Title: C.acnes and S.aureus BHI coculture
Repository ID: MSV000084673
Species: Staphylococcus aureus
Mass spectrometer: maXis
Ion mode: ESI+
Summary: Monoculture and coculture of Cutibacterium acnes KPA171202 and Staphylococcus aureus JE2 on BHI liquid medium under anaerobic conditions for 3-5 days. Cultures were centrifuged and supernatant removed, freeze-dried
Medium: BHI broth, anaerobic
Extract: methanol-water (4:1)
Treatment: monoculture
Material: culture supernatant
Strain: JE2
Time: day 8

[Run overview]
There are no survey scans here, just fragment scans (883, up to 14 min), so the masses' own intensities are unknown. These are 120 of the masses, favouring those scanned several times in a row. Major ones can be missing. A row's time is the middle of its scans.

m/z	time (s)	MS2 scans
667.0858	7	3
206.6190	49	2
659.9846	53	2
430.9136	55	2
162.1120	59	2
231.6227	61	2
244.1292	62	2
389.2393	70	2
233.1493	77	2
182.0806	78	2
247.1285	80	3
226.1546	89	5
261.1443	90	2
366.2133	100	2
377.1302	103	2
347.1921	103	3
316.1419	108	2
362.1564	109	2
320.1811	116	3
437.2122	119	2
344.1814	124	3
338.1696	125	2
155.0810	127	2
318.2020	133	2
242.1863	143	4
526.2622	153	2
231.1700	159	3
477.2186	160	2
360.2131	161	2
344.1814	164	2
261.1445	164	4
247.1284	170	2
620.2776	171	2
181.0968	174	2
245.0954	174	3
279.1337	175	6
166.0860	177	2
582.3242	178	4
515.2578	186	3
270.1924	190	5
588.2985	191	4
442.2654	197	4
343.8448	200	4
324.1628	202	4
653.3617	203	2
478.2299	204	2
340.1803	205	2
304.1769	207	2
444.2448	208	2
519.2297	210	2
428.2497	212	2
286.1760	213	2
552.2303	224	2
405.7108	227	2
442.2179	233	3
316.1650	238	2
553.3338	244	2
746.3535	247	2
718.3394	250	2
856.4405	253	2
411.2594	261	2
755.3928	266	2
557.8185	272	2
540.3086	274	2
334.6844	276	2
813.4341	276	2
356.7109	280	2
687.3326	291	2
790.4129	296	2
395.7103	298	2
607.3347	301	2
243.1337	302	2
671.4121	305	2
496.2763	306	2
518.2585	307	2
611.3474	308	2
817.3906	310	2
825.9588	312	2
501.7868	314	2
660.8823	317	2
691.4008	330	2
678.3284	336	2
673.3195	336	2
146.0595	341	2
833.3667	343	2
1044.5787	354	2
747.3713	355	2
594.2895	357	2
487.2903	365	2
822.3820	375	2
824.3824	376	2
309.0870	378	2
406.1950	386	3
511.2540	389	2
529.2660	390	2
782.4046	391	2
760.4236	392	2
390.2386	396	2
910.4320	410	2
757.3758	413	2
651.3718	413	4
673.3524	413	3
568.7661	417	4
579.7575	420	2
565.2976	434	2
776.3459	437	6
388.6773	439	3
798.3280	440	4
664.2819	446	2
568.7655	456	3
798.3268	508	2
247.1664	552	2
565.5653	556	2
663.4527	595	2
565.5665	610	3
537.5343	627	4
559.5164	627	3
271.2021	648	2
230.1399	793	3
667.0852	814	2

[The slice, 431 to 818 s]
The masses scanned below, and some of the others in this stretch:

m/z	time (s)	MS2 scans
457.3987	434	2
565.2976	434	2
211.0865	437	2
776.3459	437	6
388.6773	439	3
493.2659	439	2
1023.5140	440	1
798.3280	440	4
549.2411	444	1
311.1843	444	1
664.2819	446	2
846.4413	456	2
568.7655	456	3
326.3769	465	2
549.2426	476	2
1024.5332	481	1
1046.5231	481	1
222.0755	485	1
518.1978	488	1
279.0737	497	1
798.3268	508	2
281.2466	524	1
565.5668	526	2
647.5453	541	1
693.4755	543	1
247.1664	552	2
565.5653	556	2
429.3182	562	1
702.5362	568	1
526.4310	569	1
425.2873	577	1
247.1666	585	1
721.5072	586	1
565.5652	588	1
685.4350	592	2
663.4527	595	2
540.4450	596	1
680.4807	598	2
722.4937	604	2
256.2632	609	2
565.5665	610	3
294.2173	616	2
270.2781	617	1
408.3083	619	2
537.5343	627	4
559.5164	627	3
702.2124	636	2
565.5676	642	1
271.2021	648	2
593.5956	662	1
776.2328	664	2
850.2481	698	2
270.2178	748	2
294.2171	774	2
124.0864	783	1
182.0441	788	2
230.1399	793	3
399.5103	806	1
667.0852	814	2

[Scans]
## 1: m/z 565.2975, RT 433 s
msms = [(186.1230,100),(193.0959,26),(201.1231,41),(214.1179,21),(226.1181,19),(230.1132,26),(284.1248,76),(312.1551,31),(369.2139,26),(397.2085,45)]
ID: Formula: undetermined. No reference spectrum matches.

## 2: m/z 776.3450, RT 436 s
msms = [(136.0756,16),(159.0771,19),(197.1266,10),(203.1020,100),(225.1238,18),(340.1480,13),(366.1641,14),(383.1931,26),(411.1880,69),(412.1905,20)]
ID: Likely formula C35H49N7O13 ([M+H]+, ion C35H50N7O13+). (p = 0.88).
Annotated peaks: 136.0756: C8H10NO+; 203.1020: C8H15N2O4+; 340.1480: C15H22N3O6+

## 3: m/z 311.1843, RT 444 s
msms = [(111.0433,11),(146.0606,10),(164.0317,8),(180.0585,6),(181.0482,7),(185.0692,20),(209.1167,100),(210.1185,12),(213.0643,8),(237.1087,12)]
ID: Likely formula C17H26O5 ([M+H]+, ion C17H27O5+). This scan alone may not settle the call. (p = 0.84).
Annotated peaks: 111.0433: C6H7O2+; 181.0482: C9H9O4+; 209.1167: C12H17O3+

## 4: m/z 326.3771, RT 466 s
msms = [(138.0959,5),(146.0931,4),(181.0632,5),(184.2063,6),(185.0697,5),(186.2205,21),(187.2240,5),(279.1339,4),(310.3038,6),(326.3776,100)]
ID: Likely Didecyl-dimethylammonium, CCCCCCCCCC[N+](C)(C)CCCCCCCCCC or a close isomer (C22H48N, [M]+).

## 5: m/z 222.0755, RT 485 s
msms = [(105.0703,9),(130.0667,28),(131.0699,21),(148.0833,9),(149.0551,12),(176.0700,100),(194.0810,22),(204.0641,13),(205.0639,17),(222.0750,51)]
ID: Best ion formula, uncertain: C11H12NO4+. This spectrum alone may not be enough to confirm it. (p = 0.75).
Annotated peaks: 105.0703: C8H9+; 176.0700: C10H10NO2+ (CH2O2 lost); 194.0810: C10H12NO3+ (CO lost); 204.0641: C11H10NO3+ (H2O lost); 222.0750: C11H12NO4+ (precursor)

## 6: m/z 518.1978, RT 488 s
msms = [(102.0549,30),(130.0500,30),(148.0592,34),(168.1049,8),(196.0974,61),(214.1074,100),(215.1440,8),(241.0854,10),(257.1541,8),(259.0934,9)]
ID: Best ion formula, uncertain: C21H32N3O12+.

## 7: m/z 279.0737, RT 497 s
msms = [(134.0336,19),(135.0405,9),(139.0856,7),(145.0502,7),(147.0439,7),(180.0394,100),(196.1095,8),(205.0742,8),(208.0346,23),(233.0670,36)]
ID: Best ion formula, uncertain: C11H11N4O5+. (p = 0.73).
Possible structures for C11H10N4O5 [M+H]+ (probability): 0.15 CC(NC(=O)c1ccc2[nH]c(=O)c(=O)[nH]c2n1)C(=O)O (in silico); 0.85 something else
Annotated peaks: 134.0336: C6H4N3O+; 145.0502: C7H5N4+; 147.0439: C9H7O2+; 180.0394: C7H6N3O3+ (C4H5NO2 lost); 208.0346: C8H6N3O4+ (C3H5NO lost)

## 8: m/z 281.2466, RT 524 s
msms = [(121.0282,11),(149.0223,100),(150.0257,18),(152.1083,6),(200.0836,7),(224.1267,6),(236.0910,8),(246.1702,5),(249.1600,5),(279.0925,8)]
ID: Best ion formula, uncertain: C18H33O2+. This spectrum alone may not be enough to confirm it. Some main peaks are unassigned, so the spectrum may be mixed.

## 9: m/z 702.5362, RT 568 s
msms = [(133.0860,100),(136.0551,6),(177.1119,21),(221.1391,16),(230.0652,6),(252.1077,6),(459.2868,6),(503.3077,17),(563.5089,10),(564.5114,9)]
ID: Best ion formula, uncertain: C35H76NO12+. (p = 0.54).
Possible structures for C35H72O12 [M+NH4]+ (probability): 0.23 CCCCCCCCCCCCCOCCOCCOCCOCCOCCOCCOCCOCCOCCOCCOCCO; 0.03 CCCCCCCCCCCC(C)OCCOCCOCCOCCOCCOCCOCCOCCOCCOCCOCCO (in silico); 0.74 something else
Annotated peaks: 133.0860: C6H13O3+; 177.1119: C8H17O4+; 221.1391: C13H19NO2+•; 230.0652: C9H12NO6+; 252.1077: C9H18NO7+

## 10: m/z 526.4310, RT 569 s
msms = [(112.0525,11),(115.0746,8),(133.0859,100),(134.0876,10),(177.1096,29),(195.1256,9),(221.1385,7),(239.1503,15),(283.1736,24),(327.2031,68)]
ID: Best ion formula, uncertain: C27H60NO8+. This spectrum alone may not be enough to confirm it. (p = 0.68).
Possible structures for C27H56O8 [M+NH4]+ (probability): 0.07 CCCCCCCCCCCCCOCCOCCOCCOCCOCCOCCOCCO; 0.06 CCCCCCCCCCCC(C)OCCOCCOCCOCCOCCOCCOCCO (in silico); 0.03 CC(C)CCCCCCCCCCOCCOCCOCCOCCOCCOCCOCCO; 0.84 something else
Annotated peaks: 115.0746: C6H11O2+; 239.1503: C13H21NO3+•; 283.1736: C12H27O7+

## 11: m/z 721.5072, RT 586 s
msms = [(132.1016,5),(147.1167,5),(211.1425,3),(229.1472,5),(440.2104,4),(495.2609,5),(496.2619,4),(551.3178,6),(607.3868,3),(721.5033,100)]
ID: Best ion formula, uncertain: C44H70N2O4P+. This ion alone may not settle the call.

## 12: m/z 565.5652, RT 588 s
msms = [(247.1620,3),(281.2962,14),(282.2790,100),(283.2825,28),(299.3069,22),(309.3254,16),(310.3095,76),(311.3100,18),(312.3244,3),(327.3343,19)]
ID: Likely N-[2-(hexadecanoylamino)ethyl]octadecanamide, CCCCCCCCCCCCCCCCCC(=O)NCCNC(=O)CCCCCCCCCCCCCCC or a close isomer (C36H72N2O2, [M+H]+). (p = 0.73).
Annotated peaks: 282.2790: C18H36NO+; 309.3254: C20H41N2+; 310.3095: C20H40NO+; 327.3343: C20H43N2O+

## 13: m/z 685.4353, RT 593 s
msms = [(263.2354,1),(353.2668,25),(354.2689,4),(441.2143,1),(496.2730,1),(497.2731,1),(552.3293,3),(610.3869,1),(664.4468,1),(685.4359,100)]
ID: Best ion formula, uncertain: C42H63NaO4P+. This ion alone may not settle the call.

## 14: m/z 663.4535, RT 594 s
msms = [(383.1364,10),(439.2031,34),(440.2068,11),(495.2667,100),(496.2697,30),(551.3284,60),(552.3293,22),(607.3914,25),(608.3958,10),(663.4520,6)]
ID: Level 2: Tris(2,4-di-tert-butylphenyl)phosphate | C42H63O4P | [M+H]+ | CC(C)(C)c1ccc(OP(=O)(Oc2ccc(C(C)(C)C)cc2C(C)(C)C)Oc2ccc(C(C)(C)C)cc2C(C)(C)C)c(C(C)(C)C)c1. Belongs to Organic acids and derivatives / Organic phosphoric acids and derivatives.
Annotated peaks: 439.2031: C26H32O4P+; 551.3284: C34H48O4P+; 663.4520: C42H64O4P+ (precursor)

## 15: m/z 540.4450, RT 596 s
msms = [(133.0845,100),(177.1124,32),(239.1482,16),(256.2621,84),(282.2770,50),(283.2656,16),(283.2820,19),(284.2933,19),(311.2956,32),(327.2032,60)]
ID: Best ion formula, uncertain: C28H62NO8+. This scan alone may not settle the call. (p = 0.73).
Annotated peaks: 239.1482: C10H23O6+; 256.2621: C16H34NO+; 282.2770: C18H36NO+; 284.2933: C18H38NO+

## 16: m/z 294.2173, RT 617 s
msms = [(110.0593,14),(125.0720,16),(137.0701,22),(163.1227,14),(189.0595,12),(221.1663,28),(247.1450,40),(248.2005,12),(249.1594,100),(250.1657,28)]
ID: Losses from the precursor: C2H7N to 249.1594. Low-mass fragments fit 163.1227 C10H15N2+, 137.0701 C7H9N2O+. Formula: undetermined. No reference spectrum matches.

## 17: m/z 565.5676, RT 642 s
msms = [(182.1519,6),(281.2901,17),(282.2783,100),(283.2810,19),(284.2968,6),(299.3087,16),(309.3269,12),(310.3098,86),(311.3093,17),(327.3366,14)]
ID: Likely N-[2-(hexadecanoylamino)ethyl]octadecanamide, CCCCCCCCCCCCCCCCCC(=O)NCCNC(=O)CCCCCCCCCCCCCCC or a close isomer (C36H72N2O2, [M+H]+). (p = 0.70). Class: Fatty Acyls. This scan alone may not settle the call.
Annotated peaks: 282.2783: C18H36NO+; 310.3098: C20H40NO+; 327.3366: C20H43N2O+

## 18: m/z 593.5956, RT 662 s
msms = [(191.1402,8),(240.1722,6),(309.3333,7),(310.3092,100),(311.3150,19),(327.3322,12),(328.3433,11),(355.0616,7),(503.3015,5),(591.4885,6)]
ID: Best ion formula, uncertain: C38H77N2O2+. This scan alone may not settle the call. (p = 0.65).
Possible structures for C38H76N2O2 [M+H]+ (probability): 0.37 CCCCCCCCCCCCCCCCCC(=O)NCCNC(=O)CCCCCCCCCCCCCCCCC; 0.03 CC(C)CCCCCCCCCCCCCCC(=O)NCCNC(=O)CCCCCCCCCCCCCCC(C)C; 0.60 something else
Annotated peaks: 310.3092: C20H40NO+

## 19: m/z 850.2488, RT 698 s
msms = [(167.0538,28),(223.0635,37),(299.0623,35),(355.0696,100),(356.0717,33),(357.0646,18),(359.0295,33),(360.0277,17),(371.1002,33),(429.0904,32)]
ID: Likely siloxane background ion. (p = 0.95)

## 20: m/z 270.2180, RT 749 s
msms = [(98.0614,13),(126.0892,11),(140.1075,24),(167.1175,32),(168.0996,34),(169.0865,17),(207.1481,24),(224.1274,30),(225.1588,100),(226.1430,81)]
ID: Losses from the precursor: C2H7N to 225.1588. Low-mass fragments fit 167.1175 C9H15N2O+. Formula: undetermined. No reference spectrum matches.

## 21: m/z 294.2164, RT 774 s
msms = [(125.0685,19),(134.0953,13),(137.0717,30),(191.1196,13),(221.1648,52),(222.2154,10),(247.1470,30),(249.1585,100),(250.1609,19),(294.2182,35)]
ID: Losses from the precursor: C2H7N to 249.1585. Low-mass fragments fit 134.0953 C9H12N+. Formula: undetermined. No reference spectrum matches.

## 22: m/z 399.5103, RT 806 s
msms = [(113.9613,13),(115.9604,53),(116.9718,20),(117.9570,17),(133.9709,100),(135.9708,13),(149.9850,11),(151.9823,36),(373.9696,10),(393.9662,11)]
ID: Likely inorganic or metal-containing ion. (p = 0.65)

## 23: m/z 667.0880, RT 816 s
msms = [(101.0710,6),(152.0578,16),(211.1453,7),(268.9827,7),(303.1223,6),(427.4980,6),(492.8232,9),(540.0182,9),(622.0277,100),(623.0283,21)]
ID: Losses from the precursor: C2H7N to 622.0277. Low-mass fragments fit 101.0710 C4H9N2O+. Tentative formulas, best first: C19H25N8O15P2+, score 0.12. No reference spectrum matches.

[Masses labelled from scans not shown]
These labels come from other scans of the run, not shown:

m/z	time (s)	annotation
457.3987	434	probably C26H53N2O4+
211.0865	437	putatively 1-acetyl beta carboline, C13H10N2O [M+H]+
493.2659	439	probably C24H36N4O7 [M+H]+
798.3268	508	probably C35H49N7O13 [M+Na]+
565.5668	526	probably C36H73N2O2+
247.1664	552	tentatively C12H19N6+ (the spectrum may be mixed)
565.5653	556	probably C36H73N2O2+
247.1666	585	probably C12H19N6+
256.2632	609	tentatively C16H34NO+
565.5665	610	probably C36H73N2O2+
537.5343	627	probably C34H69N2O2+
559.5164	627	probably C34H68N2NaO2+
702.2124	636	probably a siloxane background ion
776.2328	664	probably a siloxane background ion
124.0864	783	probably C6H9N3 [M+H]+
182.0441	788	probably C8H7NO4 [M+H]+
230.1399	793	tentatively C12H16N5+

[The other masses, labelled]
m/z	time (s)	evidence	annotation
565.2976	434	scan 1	no label
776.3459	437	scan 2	probably C35H49N7O13 [M+H]+
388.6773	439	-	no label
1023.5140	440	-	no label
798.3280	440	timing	probably [M+Na]+ of the molecule that gives 776.3459 (C35H49N7O13)
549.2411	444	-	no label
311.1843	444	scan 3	probably C17H26O5 [M+H]+
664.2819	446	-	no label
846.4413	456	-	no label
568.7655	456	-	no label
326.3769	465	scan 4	likely Didecyl-dimethylammonium or an isomer, C22H48N [M]+, usually a lab contaminant
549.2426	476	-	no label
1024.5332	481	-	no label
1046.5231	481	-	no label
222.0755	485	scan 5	tentatively C11H12NO4+
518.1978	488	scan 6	tentatively C21H32N3O12+
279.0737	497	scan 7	tentatively C11H11N4O5+
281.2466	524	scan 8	tentatively C18H33O2+ (the spectrum may be mixed)
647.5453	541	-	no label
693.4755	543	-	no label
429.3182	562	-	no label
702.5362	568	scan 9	tentatively C35H76NO12+
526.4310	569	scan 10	tentatively C27H60NO8+
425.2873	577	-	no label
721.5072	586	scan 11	tentatively C44H70N2O4P+
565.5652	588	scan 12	likely N-[2-(hexadecanoylamino)ethyl]octadecanamide or an isomer, C36H72N2O2 [M+H]+, usually a lab contaminant
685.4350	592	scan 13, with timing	probably [M+Na]+ of the molecule that gives 663.4527 (putatively Tris(2,4-di-tert-butylphenyl)phosphate), usually a lab contaminant
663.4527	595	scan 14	putatively Tris(2,4-di-tert-butylphenyl)phosphate, C42H63O4P [M+H]+, usually a lab contaminant
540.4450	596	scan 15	tentatively C28H62NO8+
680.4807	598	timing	probably [M+NH4]+ of the molecule that gives 663.4527 (putatively Tris(2,4-di-tert-butylphenyl)phosphate), usually a lab contaminant
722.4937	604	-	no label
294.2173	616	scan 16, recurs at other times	no label (perhaps background, or a peak's tail)
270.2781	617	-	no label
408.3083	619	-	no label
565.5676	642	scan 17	likely N-[2-(hexadecanoylamino)ethyl]octadecanamide or an isomer, C36H72N2O2 [M+H]+, usually a lab contaminant
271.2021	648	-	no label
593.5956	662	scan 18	tentatively C38H77N2O2+
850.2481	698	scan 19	probably a siloxane background ion
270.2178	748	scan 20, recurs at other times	no label (perhaps background, or a peak's tail)
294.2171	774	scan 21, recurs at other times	no label (perhaps background, or a peak's tail)
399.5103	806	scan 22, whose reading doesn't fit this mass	no label
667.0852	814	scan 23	no label

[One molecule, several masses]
- At 437 s, 2 masses probably come from one molecule, C35H49N7O13: 776.3459 [M+H]+ and 798.3280 [M+Na]+.
- At 595 s, 3 masses probably come from one molecule, putatively Tris(2,4-di-tert-butylphenyl)phosphate (C42H63O4P), usually a lab contaminant: 663.4527 [M+H]+, 685.4350 [M+Na]+ and 680.4807 [M+NH4]+.